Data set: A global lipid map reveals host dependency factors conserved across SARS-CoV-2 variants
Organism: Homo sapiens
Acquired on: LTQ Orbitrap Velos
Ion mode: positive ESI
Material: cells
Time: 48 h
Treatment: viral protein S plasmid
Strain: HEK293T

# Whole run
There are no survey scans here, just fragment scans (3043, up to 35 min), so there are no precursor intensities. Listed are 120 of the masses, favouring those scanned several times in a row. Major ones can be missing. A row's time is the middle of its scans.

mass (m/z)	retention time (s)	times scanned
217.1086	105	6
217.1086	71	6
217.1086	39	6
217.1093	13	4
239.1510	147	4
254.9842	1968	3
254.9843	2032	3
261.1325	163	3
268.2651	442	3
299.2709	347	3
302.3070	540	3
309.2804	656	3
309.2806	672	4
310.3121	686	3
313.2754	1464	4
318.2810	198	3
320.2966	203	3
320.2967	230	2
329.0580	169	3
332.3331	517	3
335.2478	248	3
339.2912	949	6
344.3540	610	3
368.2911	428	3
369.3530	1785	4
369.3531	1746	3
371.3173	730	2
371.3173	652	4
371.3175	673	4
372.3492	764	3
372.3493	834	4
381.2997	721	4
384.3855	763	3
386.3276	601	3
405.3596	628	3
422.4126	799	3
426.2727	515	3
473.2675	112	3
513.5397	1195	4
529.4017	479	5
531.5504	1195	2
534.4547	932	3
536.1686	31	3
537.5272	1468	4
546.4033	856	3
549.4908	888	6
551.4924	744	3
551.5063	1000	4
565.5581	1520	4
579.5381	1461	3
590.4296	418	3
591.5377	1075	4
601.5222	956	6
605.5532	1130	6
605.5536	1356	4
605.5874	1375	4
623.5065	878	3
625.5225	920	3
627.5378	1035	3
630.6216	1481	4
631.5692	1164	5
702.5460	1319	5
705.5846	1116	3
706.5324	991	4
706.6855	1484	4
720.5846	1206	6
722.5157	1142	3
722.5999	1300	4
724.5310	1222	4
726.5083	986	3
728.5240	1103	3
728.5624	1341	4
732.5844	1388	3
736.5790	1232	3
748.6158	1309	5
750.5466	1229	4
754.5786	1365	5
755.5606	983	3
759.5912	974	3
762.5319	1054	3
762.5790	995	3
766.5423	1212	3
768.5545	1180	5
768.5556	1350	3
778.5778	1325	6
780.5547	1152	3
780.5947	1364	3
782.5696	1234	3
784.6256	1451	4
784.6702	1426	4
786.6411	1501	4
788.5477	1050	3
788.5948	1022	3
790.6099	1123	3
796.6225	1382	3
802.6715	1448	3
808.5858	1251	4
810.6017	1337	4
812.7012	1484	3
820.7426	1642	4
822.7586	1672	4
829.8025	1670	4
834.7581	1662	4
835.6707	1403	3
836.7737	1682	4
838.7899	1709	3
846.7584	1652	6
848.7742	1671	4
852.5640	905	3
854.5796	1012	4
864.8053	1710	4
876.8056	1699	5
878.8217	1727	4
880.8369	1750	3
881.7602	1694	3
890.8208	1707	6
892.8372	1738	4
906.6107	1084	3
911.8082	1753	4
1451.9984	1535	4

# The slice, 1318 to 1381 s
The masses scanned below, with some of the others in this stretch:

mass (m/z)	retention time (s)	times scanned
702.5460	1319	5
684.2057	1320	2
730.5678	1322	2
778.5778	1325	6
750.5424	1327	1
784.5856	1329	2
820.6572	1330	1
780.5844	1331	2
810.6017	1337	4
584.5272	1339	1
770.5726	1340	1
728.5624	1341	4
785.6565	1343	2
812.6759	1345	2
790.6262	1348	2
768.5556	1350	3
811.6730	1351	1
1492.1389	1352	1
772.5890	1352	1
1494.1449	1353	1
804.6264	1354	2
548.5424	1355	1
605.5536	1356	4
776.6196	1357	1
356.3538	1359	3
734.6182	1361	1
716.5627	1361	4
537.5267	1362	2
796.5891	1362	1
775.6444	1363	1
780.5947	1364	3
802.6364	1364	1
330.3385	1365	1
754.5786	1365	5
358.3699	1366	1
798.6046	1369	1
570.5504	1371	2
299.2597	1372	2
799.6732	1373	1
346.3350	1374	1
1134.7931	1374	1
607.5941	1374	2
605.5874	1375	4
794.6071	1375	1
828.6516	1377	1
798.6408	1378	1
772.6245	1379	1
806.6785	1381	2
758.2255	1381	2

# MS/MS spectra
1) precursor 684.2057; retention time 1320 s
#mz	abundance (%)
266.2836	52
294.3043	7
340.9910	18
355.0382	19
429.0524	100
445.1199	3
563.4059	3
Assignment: Reads as siloxane background ion. This scan alone may not settle the call.

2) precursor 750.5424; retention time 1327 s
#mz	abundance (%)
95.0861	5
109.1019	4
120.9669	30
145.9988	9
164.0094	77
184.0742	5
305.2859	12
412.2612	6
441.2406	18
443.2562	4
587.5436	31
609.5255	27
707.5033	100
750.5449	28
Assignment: By mass alone: 95.0861 C7H11+. Candidate ion formulas, none certain: C41H78NNaO7P+, score 0.08. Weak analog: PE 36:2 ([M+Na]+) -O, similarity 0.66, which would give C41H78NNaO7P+.

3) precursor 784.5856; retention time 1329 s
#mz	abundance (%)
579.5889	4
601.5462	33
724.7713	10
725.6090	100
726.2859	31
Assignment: Tentative composition C42H84NNaO8P+. This scan alone may not settle the call.

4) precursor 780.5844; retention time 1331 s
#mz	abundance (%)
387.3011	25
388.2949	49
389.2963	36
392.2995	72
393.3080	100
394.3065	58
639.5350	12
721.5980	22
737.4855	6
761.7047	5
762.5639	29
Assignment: Tentative composition C45H81NO7P+. The selected precursor is its M+2 isotope peak.

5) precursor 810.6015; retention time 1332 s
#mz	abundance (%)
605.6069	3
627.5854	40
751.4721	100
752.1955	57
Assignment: Composition C44H86NNaO8P+; not identified further. This scan alone may not settle the call. Some main peaks are unassigned, so the spectrum may be mixed.

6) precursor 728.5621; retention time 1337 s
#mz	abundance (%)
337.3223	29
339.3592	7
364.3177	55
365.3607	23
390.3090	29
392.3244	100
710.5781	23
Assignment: Tentative composition C41H79NO7P+. This scan alone may not settle the call. Some main peaks are unassigned, so the spectrum may be mixed.

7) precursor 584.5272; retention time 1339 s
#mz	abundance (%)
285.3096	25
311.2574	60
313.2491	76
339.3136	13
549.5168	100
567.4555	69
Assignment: Tentative composition C35H70NO5+.

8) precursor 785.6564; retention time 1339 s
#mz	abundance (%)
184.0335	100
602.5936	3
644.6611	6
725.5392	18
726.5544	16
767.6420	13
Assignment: Tentative composition C45H90N2O6P+. This scan alone may not settle the call. Some main peaks are unassigned, so the spectrum may be mixed.

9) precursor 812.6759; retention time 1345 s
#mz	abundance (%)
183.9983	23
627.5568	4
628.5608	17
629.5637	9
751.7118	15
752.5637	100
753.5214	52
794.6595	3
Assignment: Tentative composition C47H92N2O6P+. The selected precursor is its M+1 isotope peak.

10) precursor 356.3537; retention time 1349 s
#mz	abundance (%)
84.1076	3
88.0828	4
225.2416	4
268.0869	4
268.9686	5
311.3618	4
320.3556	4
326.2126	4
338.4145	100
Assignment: Tentative composition C22H46NO2+. Some main peaks are unassigned, so the spectrum may be mixed.

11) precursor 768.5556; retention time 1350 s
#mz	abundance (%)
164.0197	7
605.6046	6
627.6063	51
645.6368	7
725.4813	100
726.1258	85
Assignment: Composition C41H80NNaO8P+; not identified further. This scan alone may not settle the call. Some main peaks are unassigned, so the spectrum may be mixed.

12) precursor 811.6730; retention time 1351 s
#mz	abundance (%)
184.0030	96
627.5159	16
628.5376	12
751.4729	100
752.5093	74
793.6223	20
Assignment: Tentative composition C47H92N2O6P+. This scan alone may not settle the call. Some main peaks are unassigned, so the spectrum may be mixed.

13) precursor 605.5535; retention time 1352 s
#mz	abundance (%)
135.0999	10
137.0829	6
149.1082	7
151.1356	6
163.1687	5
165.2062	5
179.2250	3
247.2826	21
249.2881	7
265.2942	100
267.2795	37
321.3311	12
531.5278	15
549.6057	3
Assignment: Tentative composition C39H73O4+. This scan alone may not settle the call. Some main peaks are unassigned, so the spectrum may be mixed.

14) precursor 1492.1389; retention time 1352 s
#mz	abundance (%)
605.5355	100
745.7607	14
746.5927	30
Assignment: Tentative composition C82H161N2O16P2+. Another ion of the same compound would help confirm this. Some main peaks are unassigned, so the spectrum may be mixed.

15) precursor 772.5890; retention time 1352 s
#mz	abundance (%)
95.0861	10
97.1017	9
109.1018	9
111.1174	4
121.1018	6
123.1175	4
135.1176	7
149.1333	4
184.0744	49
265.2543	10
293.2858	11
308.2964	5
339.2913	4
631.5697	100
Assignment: Composition C43H83NO8P+; not identified further. Class: Glycerophospholipids.
Annotated peaks:
- 95.0861: C7H11+
- 97.1017: C7H13+
- 109.1018: C8H13+
- 111.1174: C8H15+
- 121.1018: C9H13+
- 123.1175: C9H15+
- 135.1176: C10H15+
- 184.0744: C5H15NO4P+
- 265.2543: C18H33O+
- 293.2858: C20H37O+
- 308.2964: C20H38NO+
- 631.5697: C41H75O4+ loss of C2H8NO4P

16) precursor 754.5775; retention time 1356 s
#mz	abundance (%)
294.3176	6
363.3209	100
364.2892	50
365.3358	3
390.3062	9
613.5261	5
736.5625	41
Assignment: Tentative composition C43H81NO7P+.

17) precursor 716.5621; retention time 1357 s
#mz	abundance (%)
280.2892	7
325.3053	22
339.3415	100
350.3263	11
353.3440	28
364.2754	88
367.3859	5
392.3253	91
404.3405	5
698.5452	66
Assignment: Tentative composition C40H79NO7P+. This scan alone may not settle the call.

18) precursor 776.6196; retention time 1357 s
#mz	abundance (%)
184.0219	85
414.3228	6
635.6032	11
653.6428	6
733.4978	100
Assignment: Tentative composition C43H87NO8P+. This scan alone may not settle the call. Some main peaks are unassigned, so the spectrum may be mixed.

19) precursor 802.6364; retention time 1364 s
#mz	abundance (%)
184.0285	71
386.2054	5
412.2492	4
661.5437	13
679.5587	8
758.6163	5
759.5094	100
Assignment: Tentative composition C45H89NO8P+. This scan alone may not settle the call. Some main peaks are unassigned, so the spectrum may be mixed.

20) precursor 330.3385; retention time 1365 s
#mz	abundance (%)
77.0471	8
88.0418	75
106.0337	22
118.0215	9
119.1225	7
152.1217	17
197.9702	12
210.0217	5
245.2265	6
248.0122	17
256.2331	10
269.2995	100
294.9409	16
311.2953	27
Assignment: Tentative composition C20H44NO2+. Some main peaks are unassigned, so the spectrum may be mixed.

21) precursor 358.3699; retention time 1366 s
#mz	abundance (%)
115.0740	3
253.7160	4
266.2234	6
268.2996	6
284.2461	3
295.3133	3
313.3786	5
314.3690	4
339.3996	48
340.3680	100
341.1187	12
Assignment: Tentative composition C22H48NO2+.

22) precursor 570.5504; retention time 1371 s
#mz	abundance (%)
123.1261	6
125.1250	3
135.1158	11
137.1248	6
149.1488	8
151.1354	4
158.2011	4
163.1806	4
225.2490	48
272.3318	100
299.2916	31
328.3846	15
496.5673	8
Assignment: Tentative composition C35H72NO4+. This scan alone may not settle the call. Some main peaks are unassigned, so the spectrum may be mixed.

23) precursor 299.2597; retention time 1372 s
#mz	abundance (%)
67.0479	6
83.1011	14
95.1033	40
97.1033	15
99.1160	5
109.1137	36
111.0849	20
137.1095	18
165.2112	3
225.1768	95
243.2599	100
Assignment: Composition C18H35O3+; not identified further. This scan alone may not settle the call. Some main peaks are unassigned, so the spectrum may be mixed.

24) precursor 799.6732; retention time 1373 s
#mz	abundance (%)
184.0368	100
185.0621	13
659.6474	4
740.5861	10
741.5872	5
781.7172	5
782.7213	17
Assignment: Tentative composition C46H92N2O6P+. This scan alone may not settle the call.

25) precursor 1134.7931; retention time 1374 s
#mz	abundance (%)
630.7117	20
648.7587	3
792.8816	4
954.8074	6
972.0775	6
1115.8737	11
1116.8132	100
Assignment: Tentative composition C60H112NO18+. This scan alone may not settle the call. Some main peaks are unassigned, so the spectrum may be mixed.

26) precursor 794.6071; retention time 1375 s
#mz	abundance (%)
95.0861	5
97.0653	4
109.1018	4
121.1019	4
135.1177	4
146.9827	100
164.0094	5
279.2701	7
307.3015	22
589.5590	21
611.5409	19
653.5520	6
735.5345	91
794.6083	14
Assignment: Tentatively the lipid PC O-36:2 (C44H86NO7P, [M+Na]+).
Annotated peaks:
- 95.0861: C7H11+
- 109.1018: C8H13+
- 121.1019: C9H13+
- 135.1177: C10H15+
- 146.9827: C2H5NaO4P+
- 164.0094: C2H8NNaO4P+
- 279.2701: C19H35O+
- 307.3015: C21H39O+
- 589.5590: C39H73O3+
- 611.5409: C39H72NaO3+ loss of C5H14NO4P
- 735.5345: C41H77NaO7P+ loss of C3H9N
- 794.6083: C44H86NNaO7P+ precursor

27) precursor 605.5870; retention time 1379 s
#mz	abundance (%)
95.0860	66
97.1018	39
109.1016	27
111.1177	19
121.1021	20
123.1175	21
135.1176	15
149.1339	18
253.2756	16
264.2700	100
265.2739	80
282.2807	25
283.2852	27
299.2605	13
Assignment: By mass alone: 135.1176 C10H15+, 123.1175 C9H15+, 121.1021 C9H13+, 111.1177 C8H15+, 109.1016 C8H13+, 97.1018 C7H13+, 95.0860 C7H11+.

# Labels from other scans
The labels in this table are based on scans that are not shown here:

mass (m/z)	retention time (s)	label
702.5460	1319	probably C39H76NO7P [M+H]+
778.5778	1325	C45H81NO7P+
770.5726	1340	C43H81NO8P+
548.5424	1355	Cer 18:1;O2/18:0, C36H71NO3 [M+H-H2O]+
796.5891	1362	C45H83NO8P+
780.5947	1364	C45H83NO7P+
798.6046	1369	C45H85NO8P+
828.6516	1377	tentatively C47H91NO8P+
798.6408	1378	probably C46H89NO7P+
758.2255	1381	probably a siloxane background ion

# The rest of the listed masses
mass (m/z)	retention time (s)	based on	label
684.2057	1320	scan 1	probably a siloxane background ion
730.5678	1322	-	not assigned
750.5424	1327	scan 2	not assigned
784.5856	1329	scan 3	tentatively C42H84NNaO8P+
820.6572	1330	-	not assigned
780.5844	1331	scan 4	perhaps an isotope peak of C45H81NO7P+
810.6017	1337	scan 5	probably C44H86NNaO8P+ (the spectrum may be mixed)
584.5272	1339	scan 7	tentatively C35H70NO5+
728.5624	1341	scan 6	tentatively C41H79NO7P+ (the spectrum may be mixed)
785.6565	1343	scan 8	tentatively C45H90N2O6P+ (the spectrum may be mixed)
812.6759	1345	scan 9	perhaps an isotope peak of C47H92N2O6P+
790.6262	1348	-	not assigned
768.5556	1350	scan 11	probably C41H80NNaO8P+ (the spectrum may be mixed)
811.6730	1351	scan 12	tentatively C47H92N2O6P+ (the spectrum may be mixed)
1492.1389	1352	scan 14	tentatively C82H161N2O16P2+ (the spectrum may be mixed)
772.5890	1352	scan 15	C43H83NO8P+
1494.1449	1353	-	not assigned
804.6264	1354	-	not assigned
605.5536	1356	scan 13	tentatively C39H73O4+ (the spectrum may be mixed)
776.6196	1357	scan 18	tentatively C43H87NO8P+ (the spectrum may be mixed)
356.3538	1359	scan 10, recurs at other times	tentatively C22H46NO2+ (the spectrum may be mixed) (perhaps background, or a peak's tail)
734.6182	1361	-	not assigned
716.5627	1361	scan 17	tentatively C40H79NO7P+
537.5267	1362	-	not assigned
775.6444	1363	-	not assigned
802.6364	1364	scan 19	tentatively C45H89NO8P+ (the spectrum may be mixed)
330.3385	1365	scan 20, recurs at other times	tentatively C20H44NO2+ (the spectrum may be mixed) (perhaps background, or a peak's tail)
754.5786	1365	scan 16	tentatively C43H81NO7P+
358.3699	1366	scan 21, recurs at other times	tentatively C22H48NO2+ (perhaps background, or a peak's tail)
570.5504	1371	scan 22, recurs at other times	tentatively C35H72NO4+ (the spectrum may be mixed) (perhaps background, or a peak's tail)
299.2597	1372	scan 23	probably C18H35O3+ (the spectrum may be mixed)
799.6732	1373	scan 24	tentatively C46H92N2O6P+
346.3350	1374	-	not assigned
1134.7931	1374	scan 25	tentatively C60H112NO18+ (the spectrum may be mixed)
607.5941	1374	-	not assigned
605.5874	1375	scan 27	not assigned
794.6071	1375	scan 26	tentatively PC O-36:2, C44H86NO7P [M+Na]+
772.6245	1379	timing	probably [M+H]+ of the molecule that gives 794.6071 (tentatively PC O-36:2)
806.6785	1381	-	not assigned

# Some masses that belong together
- At 1375 s, 2 masses probably come from one molecule, tentatively PC O-36:2 (C44H86NO7P): 794.6071 [M+Na]+ and 772.6245 [M+H]+.